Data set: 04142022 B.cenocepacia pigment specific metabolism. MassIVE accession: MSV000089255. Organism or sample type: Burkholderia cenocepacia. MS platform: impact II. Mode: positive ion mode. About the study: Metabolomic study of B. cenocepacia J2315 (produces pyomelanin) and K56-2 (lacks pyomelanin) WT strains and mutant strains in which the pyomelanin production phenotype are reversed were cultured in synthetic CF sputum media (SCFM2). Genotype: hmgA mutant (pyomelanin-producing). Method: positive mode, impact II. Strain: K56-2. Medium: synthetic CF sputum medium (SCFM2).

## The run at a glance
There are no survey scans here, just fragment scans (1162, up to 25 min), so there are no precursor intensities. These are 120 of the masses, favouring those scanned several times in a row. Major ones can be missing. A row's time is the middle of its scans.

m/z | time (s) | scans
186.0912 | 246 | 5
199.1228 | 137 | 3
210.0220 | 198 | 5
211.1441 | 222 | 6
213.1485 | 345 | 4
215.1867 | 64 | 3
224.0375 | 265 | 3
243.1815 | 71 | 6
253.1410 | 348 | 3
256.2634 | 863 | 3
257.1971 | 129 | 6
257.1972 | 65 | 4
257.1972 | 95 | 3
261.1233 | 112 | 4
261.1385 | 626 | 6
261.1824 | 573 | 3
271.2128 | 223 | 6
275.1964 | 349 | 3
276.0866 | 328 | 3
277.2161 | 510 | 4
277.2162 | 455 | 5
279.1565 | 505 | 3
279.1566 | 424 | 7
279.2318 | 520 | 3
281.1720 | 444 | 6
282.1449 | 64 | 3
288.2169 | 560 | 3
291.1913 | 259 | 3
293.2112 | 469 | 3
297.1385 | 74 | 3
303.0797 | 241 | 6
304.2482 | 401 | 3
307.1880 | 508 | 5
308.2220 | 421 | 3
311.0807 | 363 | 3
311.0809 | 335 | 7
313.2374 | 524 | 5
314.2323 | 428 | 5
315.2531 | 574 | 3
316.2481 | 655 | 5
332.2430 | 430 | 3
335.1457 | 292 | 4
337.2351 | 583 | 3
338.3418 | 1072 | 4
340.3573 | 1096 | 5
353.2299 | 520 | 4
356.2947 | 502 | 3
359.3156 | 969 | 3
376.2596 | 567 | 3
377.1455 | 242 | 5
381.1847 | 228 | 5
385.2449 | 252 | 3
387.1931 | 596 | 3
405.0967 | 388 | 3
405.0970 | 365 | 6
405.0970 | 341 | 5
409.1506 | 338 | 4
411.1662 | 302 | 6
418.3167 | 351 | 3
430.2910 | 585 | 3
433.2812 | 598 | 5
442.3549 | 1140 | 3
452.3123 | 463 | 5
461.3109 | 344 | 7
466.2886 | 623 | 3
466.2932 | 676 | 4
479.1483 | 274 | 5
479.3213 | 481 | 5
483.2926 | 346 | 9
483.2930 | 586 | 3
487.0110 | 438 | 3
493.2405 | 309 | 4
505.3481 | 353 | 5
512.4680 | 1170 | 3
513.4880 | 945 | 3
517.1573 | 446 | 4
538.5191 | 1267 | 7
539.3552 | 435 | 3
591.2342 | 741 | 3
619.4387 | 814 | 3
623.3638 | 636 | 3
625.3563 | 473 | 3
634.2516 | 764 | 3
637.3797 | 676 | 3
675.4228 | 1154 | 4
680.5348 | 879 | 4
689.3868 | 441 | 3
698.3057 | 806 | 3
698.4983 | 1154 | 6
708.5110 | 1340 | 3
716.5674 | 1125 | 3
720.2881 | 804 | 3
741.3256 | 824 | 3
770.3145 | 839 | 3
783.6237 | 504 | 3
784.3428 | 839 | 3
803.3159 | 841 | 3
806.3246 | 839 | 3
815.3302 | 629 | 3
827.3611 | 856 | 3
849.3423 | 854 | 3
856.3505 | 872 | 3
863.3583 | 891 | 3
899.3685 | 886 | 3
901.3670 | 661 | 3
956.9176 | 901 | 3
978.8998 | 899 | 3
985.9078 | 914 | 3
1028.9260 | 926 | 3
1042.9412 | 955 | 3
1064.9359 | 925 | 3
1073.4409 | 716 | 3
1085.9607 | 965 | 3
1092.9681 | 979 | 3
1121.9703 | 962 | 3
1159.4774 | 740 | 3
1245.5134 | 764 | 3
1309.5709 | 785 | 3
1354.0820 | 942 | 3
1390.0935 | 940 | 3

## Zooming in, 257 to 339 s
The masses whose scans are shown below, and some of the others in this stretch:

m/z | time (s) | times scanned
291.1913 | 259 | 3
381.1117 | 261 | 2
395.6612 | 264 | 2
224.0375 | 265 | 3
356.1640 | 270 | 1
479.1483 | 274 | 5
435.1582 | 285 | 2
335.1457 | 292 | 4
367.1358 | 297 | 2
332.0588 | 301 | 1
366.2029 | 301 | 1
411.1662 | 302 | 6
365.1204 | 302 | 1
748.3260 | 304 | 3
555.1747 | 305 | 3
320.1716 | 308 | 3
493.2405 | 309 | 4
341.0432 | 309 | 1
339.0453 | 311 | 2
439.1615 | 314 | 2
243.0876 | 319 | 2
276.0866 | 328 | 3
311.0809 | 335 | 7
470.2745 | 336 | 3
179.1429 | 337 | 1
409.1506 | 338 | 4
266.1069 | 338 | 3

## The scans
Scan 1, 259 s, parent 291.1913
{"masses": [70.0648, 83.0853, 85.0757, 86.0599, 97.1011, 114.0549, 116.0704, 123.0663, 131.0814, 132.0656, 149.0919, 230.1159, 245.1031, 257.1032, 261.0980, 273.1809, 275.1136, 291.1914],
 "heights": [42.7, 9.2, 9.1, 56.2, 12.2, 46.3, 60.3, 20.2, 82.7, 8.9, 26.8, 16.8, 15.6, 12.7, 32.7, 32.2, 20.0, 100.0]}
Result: C13H27N2O5+; most likely C13H26N2O5 as [M+H]+. No structure assigned. Estimated probability 0.94.
Ranked candidates for C13H26N2O5 [M+H]+:
CCCCCC(O)CC(=O)N(O)CCCC(N)C(=O)O (in silico), p=16%
other, p=84%
Fragment ions:
291.1914 C13H27N2O5+ (precursor)
273.1809 C13H25N2O4+
149.0919 C5H13N2O3+
132.0656 C5H10NO3+
131.0814 C5H11N2O2+
116.0704 C5H10NO2+
114.0549 C5H8NO2+
97.1011 C7H13+
86.0599 C4H8NO+
85.0757 C4H9N2+
83.0853 C6H11+
70.0648 C4H8N+

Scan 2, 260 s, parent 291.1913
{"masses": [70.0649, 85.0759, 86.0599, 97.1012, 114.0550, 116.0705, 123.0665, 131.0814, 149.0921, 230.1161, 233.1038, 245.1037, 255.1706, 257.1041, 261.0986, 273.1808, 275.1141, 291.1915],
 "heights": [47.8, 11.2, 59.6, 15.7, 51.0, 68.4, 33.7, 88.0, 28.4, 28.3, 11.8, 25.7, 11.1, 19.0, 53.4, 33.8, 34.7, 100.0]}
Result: C13H27N2O5+; most likely C13H26N2O5 as [M+H]+. No structure assigned. Estimated probability 0.92.
Ranked candidates for C13H26N2O5 [M+H]+:
CCCCCC(O)CC(=O)N(O)CCCC(N)C(=O)O (in silico), p=16%
other, p=84%
Fragment ions:
291.1915 C13H27N2O5+ (precursor)
273.1808 C13H25N2O4+
255.1706 C13H23N2O3+
149.0921 C5H13N2O3+
131.0814 C5H11N2O2+
116.0705 C5H10NO2+
114.0550 C5H8NO2+
97.1012 C7H13+
86.0599 C4H8NO+
85.0759 C4H9N2+
70.0649 C4H8N+

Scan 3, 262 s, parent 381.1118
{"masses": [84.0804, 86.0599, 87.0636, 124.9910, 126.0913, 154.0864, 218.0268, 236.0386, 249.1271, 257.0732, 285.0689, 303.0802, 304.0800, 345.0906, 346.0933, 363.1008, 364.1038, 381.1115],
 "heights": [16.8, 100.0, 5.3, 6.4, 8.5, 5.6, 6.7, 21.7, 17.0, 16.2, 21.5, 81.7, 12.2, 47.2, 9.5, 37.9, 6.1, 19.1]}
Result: Neutral losses: H2O to 363.1008, 2 H2O to 345.0906. Low-mass fragments fit 154.0864 C8H12NO2+, 126.0913 C7H12NO+, 86.0599 C4H8NO+, 84.0804 C5H10N+. Possible markers: 84.0804 (lysine or pipecolate immonium).

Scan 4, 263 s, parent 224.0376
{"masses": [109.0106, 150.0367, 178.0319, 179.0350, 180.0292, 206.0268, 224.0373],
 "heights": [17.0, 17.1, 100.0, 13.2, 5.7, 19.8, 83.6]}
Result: C10H10NO3S+; most likely C10H9NO3S as [M+H]+. No structure assigned. Estimated probability 0.99.
Ranked candidates for C10H9NO3S [M+H]+:
2-(2-oxo-1,3-benzothiazol-3-yl)propanoic acid, CC(C(=O)O)n1c(=O)sc2ccccc21, p=10%
2-(3-oxo-1,2-benzothiazol-2-yl)propanoic acid, CC(C(=O)O)n1sc2ccccc2c1=O, p=4%
other, p=86%
Fragment ions:
224.0373 C10H10NO3S+ (precursor)
206.0268 C10H8NO2S+
178.0319 C9H8NOS+
150.0367 C8H8NS+
109.0106 C6H5S+

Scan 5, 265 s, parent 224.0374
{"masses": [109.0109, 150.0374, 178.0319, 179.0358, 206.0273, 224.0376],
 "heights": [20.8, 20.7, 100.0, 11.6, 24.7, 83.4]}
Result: C10H10NO3S+; most likely C10H9NO3S as [M+H]+. No structure assigned. Estimated probability 0.99.
Ranked candidates for C10H9NO3S [M+H]+:
2-(2-oxo-1,3-benzothiazol-3-yl)propanoic acid, CC(C(=O)O)n1c(=O)sc2ccccc21, p=10%
2-(3-oxo-1,2-benzothiazol-2-yl)propanoic acid, CC(C(=O)O)n1sc2ccccc2c1=O, p=4%
other, p=86%
Fragment ions:
224.0376 C10H10NO3S+ (precursor)
206.0273 C10H8NO2S+
178.0319 C9H8NOS+
150.0374 C8H8NS+
109.0109 C6H5S+

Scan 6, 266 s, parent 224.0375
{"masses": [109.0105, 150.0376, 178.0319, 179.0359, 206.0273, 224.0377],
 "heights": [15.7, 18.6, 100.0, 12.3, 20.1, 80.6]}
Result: C10H10NO3S+; most likely C10H9NO3S as [M+H]+. No structure assigned. Estimated probability 0.99.
Ranked candidates for C10H9NO3S [M+H]+:
2-(2-oxo-1,3-benzothiazol-3-yl)propanoic acid, CC(C(=O)O)n1c(=O)sc2ccccc21, p=10%
2-(3-oxo-1,2-benzothiazol-2-yl)propanoic acid, CC(C(=O)O)n1sc2ccccc2c1=O, p=4%
other, p=86%
Fragment ions:
224.0377 C10H10NO3S+ (precursor)
206.0273 C10H8NO2S+
178.0319 C9H8NOS+
150.0376 C8H8NS+
109.0105 C6H5S+

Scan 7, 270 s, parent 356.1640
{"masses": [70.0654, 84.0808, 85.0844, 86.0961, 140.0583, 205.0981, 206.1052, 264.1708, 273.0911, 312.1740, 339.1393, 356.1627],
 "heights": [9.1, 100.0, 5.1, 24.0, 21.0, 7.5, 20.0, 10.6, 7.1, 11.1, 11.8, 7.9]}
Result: Formula candidates: C16H26N3O4S+ 0.60; C24H22NO2+ 0.40. Under C16H26N3O4S+: assigned product ions: 312.1740 C15H26N3O2S+, 273.0911 C11H17N2O4S+, 264.1708 C14H22N3O2+, 86.0961 C5H12N+, 84.0808 C5H10N+, 70.0654 C4H8N+. Neutral losses: CO2 to 312.1740.

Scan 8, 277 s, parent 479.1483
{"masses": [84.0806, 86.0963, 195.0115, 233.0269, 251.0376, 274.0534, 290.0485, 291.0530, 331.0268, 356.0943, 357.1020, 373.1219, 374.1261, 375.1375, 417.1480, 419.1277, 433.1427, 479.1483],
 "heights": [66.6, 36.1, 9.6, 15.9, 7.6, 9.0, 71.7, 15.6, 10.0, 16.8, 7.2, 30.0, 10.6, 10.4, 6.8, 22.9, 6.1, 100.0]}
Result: Formula candidates: C22H27N2O8S+ 0.87. The first would be C22H26N2O8S as [M+H]+. Under C22H27N2O8S+: assigned product ions: 433.1427 C21H25N2O6S+, 419.1277 C20H23N2O6S+, 417.1480 C21H25N2O5S+, 375.1375 C19H23N2O4S+, 373.1219 C19H21N2O4S+, 356.0943 C19H18NO4S+, 331.0268 C16H11O6S+, 290.0485 C14H12NO4S+, 274.0534 C14H12NO3S+, 251.0376 C12H11O4S+, 233.0269 C12H9O3S+, 195.0115 C9H7O3S+, 86.0963 C5H12N+, 84.0806 C5H10N+. Neutral losses: C2H4O2 to 419.1277.

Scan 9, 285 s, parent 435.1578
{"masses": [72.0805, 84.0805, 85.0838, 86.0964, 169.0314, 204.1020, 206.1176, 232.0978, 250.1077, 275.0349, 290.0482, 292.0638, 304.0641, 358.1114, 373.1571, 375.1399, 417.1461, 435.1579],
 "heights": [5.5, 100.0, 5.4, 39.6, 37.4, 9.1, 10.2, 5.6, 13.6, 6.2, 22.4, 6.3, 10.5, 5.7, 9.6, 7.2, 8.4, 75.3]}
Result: Low-mass fragments fit 86.0964 C5H12N+, 84.0805 C5H10N+, 72.0805 C4H10N+. Possible markers: 86.0964 (leucine or isoleucine immonium), 84.0805 (lysine or pipecolate immonium).

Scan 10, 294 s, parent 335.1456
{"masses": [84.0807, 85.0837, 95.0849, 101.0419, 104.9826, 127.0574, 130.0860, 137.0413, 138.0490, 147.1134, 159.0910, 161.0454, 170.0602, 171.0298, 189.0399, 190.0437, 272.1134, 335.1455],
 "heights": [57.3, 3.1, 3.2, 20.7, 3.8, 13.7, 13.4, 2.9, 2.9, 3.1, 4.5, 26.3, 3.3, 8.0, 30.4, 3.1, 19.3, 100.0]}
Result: [M+H]+ of C14H26N2O3S2; best candidate, uncertain: Lipoyllysine, NC(CCCCNC(=O)CCCCC1CCSS1)C(=O)O. Estimated probability 0.56.
Ranked candidates for C14H26N2O3S2 [M+H]+:
Lipoyllysine, NC(CCCCNC(=O)CCCCC1CCSS1)C(=O)O, p=56%
other, p=44%
Fragment ions:
335.1455 C14H27N2O3S2+ (precursor)
272.1134 C13H22NOS2+
189.0399 C8H13OS2+
171.0298 C8H11S2+
170.0602 C11H8NO+
161.0454 C7H13S2+
159.0910 C10H11N2+
147.1134 C6H15N2O2+
137.0413 C8H9S+
130.0860 C6H12NO2+
127.0574 C7H11S+
104.9826 C3H5S2+
101.0419 C5H9S+
95.0849 C7H11+
84.0807 C5H10N+

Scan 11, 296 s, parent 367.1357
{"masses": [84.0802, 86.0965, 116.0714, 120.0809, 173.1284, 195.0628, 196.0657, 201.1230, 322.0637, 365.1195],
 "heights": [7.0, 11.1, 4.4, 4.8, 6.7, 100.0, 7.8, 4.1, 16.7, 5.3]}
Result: Formula candidates: C14H19N6O6+ 0.25. Low-mass fragments fit 173.1284 C8H17N2O2+, 86.0965 C5H12N+.

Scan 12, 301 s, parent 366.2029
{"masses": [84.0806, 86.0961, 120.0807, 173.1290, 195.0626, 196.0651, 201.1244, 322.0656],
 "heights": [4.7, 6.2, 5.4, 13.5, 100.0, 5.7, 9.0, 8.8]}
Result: Low-mass fragments fit 120.0807 C8H10N+, 86.0961 C5H12N+.

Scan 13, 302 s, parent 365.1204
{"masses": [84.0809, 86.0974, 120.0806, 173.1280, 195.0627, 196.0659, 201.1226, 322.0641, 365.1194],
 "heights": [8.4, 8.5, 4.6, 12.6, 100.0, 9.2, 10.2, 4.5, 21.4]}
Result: Formula candidates: C14H17N6O6+ 0.39. Low-mass fragments fit 173.1280 C8H17N2O2+, 84.0809 C5H10N+.

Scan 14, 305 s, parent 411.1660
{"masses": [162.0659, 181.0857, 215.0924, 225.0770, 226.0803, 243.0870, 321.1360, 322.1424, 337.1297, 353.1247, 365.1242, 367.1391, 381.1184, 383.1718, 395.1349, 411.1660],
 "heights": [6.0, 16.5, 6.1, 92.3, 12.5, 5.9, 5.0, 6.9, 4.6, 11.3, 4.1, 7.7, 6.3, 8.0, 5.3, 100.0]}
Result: Formula candidates: C21H23N4O5+ 0.78. The first would be C21H22N4O5 as [M+H]+. Under C21H23N4O5+: assigned product ions: 395.1349 C20H19N4O5+, 383.1718 C20H23N4O4+, 381.1184 C19H17N4O5+, 367.1391 C19H19N4O4+, 365.1242 C19H17N4O4+, 353.1247 C18H17N4O4+, 337.1297 C18H17N4O3+, 243.0870 C12H11N4O2+, 225.0770 C12H9N4O+, 215.0924 C11H11N4O+, 181.0857 C10H13O3+, 162.0659 C8H8N3O+.

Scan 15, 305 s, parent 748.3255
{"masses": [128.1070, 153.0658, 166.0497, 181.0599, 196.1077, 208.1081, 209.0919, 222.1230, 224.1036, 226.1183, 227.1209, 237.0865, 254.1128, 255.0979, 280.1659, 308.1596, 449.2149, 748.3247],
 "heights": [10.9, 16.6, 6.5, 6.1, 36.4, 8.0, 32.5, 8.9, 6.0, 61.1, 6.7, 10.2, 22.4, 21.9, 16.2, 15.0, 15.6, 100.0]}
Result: Low-mass fragments fit 153.0658 C7H9N2O2+, 128.1070 C7H14NO+.

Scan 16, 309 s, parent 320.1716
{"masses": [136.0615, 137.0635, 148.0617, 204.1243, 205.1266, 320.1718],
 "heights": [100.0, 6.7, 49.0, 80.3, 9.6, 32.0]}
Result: C15H22N5O3+; most likely C15H21N5O3 as [M+H]+. No structure assigned. Estimated probability 0.99.
Fragment ions:
320.1718 C15H22N5O3+ (precursor)
204.1243 C10H14N5+
148.0617 C6H6N5+
136.0615 C5H6N5+

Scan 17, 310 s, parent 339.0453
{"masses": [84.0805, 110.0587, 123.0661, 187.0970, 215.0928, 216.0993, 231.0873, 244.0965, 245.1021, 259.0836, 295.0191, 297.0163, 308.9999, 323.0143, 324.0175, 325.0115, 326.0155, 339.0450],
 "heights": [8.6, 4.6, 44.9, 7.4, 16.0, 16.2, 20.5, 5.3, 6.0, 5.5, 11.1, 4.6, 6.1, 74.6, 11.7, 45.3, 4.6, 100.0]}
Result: [M+H]+ of C13H15BrN4O2, probably Brodimoprim, COc1cc(Cc2cnc(N)nc2N)cc(OC)c1Br. Estimated probability 0.78.
Ranked candidates for C13H15BrN4O2 [M+H]+:
Brodimoprim, COc1cc(Cc2cnc(N)nc2N)cc(OC)c1Br, p=78%
COc1cc(Cc2cnc(N)nc2N)cc(Br)c1OC, p=12%
other, p=10%
Fragment ions:
339.0450 C13H16BrN4O2+ (precursor)
323.0143 C12H12BrN4O2+
295.0191 C11H12BrN4O+
245.1021 C12H13N4O2+
231.0873 C11H11N4O2+
215.0928 C11H11N4O+
187.0970 C10H11N4+
123.0661 C5H7N4+ from *Cc1cnc(N)nc1N
84.0805 C5H10N+

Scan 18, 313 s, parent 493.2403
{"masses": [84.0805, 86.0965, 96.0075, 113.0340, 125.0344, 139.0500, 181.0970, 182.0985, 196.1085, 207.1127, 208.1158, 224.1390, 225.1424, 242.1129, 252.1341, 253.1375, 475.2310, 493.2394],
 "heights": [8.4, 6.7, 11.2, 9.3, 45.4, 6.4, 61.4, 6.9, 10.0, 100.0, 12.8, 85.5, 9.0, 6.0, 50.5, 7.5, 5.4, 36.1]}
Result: Ion formula probably C22H33N6O7+. Estimated probability 0.54.
Fragment ions:
493.2394 C22H33N6O7+ (precursor)
252.1341 C12H18N3O3+
242.1129 C10H16N3O4+
224.1390 C11H18N3O2+
207.1127 C11H15N2O2+
196.1085 C9H14N3O2+
181.0970 C9H13N2O2+
139.0500 C6H7N2O2+
125.0344 C5H5N2O2+
113.0340 C4H5N2O2+
96.0075 C4H2NO2+
86.0965 C5H12N+
84.0805 C5H10N+

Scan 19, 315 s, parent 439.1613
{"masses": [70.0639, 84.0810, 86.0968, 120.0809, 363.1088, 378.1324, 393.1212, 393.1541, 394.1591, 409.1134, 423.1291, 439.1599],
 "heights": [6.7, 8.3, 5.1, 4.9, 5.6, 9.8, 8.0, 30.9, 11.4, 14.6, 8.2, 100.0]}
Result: Low-mass fragments fit 120.0809 C8H10N+, 86.0968 C5H12N+, 84.0810 C5H10N+. Possible markers: 120.0809 (phenylalanine immonium), 86.0968 (leucine or isoleucine immonium), 84.0810 (lysine or pipecolate immonium).

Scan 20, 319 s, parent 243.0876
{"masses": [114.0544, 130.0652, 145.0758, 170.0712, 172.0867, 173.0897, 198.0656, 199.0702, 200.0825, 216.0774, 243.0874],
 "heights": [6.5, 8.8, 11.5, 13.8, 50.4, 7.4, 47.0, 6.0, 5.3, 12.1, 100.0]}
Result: [M+H]+, C12H10N4O2, c1(C)cc2nc3c(=O)[nH]c(=O)[nH]c3nc2cc1C, lumichrome [level 2].
Fragment ions:
243.0874 C12H11N4O2+ (precursor)
216.0774 C11H10N3O2+
200.0825 C11H10N3O+
198.0656 C11H8N3O+
172.0867 C10H10N3+
170.0712 C10H8N3+
145.0758 C9H9N2+
130.0652 C9H8N+

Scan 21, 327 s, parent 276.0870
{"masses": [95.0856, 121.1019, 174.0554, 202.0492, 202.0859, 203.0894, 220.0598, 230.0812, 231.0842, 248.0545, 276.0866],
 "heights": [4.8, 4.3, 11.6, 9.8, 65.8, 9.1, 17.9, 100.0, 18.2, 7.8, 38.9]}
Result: C14H14NO5+; most likely C14H13NO5 as [M+H]+. No structure assigned. Estimated probability 0.99.
Fragment ions:
276.0866 C14H14NO5+ (precursor)
248.0545 C12H10NO5+
230.0812 C13H12NO3+
220.0598 C11H10NO4+
202.0859 C12H12NO2+
202.0492 C11H8NO3+
174.0554 C10H8NO2+

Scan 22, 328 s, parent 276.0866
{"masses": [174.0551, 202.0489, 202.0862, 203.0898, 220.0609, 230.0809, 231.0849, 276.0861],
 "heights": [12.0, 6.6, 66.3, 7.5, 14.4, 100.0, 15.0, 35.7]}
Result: C14H14NO5+; most likely C14H13NO5 as [M+H]+. No structure assigned. Estimated probability 0.99.
Fragment ions:
276.0861 C14H14NO5+ (precursor)
230.0809 C13H12NO3+
220.0609 C11H10NO4+
202.0862 C12H12NO2+
202.0489 C11H8NO3+
174.0551 C10H8NO2+

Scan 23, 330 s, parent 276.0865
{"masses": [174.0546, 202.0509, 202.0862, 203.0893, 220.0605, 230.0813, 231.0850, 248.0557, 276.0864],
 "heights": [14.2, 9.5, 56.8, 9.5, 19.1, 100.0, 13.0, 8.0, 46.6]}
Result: C14H14NO5+; most likely C14H13NO5 as [M+H]+. No structure assigned. Estimated probability 0.99.
Fragment ions:
276.0864 C14H14NO5+ (precursor)
248.0557 C12H10NO5+
230.0813 C13H12NO3+
220.0605 C11H10NO4+
202.0862 C12H12NO2+
174.0546 C10H8NO2+

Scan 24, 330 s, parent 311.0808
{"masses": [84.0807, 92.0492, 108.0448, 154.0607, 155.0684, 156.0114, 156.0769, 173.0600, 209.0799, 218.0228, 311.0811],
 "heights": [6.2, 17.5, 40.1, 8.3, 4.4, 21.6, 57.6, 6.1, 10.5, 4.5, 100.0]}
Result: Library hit: Sulfadimethoxine; C12H14N4O4S; [M+H]+; O(C)c1cc(NS(=O)(=O)c2ccc(N)cc2)nc(OC)n1. The isomer Sulfadoxine (COc1ncnc(NS(=O)(=O)c2ccc(N)cc2)c1OC) fits about as well.
Fragment ions:
311.0811 C12H15N4O4S+ (precursor)
218.0228 C6H8N3O4S+
156.0769 C6H10N3O2+
156.0114 C6H6NO2S+
154.0607 C6H8N3O2+
108.0448 C6H6NO+
92.0492 C6H6N+

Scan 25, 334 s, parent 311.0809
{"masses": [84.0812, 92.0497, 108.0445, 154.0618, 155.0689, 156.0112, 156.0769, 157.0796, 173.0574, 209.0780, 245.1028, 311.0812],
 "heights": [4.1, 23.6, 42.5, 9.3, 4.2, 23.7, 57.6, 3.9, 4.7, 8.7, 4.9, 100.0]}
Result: Sulfadimethoxine, C12H14N4O4S, [M+H]+, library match (level 2). SMILES COc1cc(NS(=O)(=O)c2ccc(N)cc2)nc(OC)n1 The spectrum does not separate it from Sulfadoxine (COc1ncnc(NS(=O)(=O)c2ccc(N)cc2)c1OC).
Fragment ions:
311.0812 C12H15N4O4S+ (precursor)
245.1028 C12H13N4O2+
156.0769 C6H10N3O2+
156.0112 C6H6NO2S+
154.0618 C6H8N3O2+
108.0445 C6H6NO+
92.0497 C6H6N+

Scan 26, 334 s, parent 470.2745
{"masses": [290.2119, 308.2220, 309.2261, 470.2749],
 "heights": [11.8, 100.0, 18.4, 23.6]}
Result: C24H40NO8+; most likely C24H39NO8 as [M+H]+. No structure assigned. Estimated probability 0.78.
Fragment ions:
470.2749 C24H40NO8+ (precursor)
308.2220 C18H30NO3+
290.2119 C18H28NO2+

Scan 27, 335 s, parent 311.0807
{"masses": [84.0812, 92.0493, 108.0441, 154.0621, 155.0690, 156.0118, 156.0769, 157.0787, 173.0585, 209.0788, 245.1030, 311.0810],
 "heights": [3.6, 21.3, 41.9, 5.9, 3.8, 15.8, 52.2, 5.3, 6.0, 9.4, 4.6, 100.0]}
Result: Level 2: Sulfadimethoxine | C12H14N4O4S | [M+H]+ | COc1cc(NS(=O)(=O)c2ccc(N)cc2)nc(OC)n1 The spectrum does not separate it from Sulfadoxine (COc1ncnc(NS(=O)(=O)c2ccc(N)cc2)c1OC).
Fragment ions:
311.0810 C12H15N4O4S+ (precursor)
245.1030 C12H13N4O2+
173.0585 C9H7N3O+•
156.0769 C6H10N3O2+
156.0118 C6H6NO2S+
154.0621 C8H10O3+•
108.0441 C6H6NO+
92.0493 C6H6N+

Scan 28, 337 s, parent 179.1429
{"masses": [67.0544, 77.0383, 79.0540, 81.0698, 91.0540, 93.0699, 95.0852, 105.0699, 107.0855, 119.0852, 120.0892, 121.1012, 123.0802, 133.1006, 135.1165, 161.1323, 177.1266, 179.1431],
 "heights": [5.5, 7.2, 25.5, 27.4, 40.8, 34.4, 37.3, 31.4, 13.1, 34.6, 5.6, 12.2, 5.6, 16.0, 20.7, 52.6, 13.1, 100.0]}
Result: Ion formula C12H19O+; adduct and structure open. Estimated probability 1.00.
Fragment ions:
179.1431 C12H19O+ (precursor)
161.1323 C12H17+
135.1165 C10H15+
133.1006 C10H13+
123.0802 C8H11O+
121.1012 C9H13+
119.0852 C9H11+
107.0855 C8H11+
105.0699 C8H9+
95.0852 C7H11+
93.0699 C7H9+
91.0540 C7H7+
81.0698 C6H9+
79.0540 C6H7+
77.0383 C6H5+
67.0544 C5H7+

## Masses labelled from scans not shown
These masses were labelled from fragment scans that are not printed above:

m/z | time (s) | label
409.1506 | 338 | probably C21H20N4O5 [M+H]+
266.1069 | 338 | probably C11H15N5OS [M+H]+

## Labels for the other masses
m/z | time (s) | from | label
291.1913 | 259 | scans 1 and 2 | probably C13H26N2O5 [M+H]+
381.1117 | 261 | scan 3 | not assigned
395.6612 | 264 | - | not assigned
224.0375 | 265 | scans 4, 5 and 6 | probably C10H9NO3S [M+H]+
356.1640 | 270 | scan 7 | not assigned
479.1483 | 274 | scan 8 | not assigned
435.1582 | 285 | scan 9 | not assigned
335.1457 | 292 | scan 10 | tentatively Lipoyllysine, C14H26N2O3S2 [M+H]+
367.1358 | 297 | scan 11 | not assigned
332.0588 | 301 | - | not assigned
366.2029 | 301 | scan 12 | not assigned
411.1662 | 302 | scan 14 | not assigned
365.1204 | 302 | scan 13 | not assigned
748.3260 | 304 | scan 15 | not assigned
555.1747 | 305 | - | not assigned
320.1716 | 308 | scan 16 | probably C15H21N5O3 [M+H]+
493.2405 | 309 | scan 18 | tentatively C22H33N6O7+
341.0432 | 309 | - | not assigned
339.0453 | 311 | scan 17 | likely Brodimoprim, C13H15BrN4O2 [M+H]+
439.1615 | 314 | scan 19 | not assigned
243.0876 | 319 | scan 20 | putatively lumichrome, C12H10N4O2 [M+H]+
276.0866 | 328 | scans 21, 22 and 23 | probably C14H13NO5 [M+H]+
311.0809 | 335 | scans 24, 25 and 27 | putatively Sulfadimethoxine or an isomer, C12H14N4O4S [M+H]+, often an added standard
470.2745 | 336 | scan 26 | probably C24H39NO8 [M+H]+
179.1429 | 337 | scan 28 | C12H19O+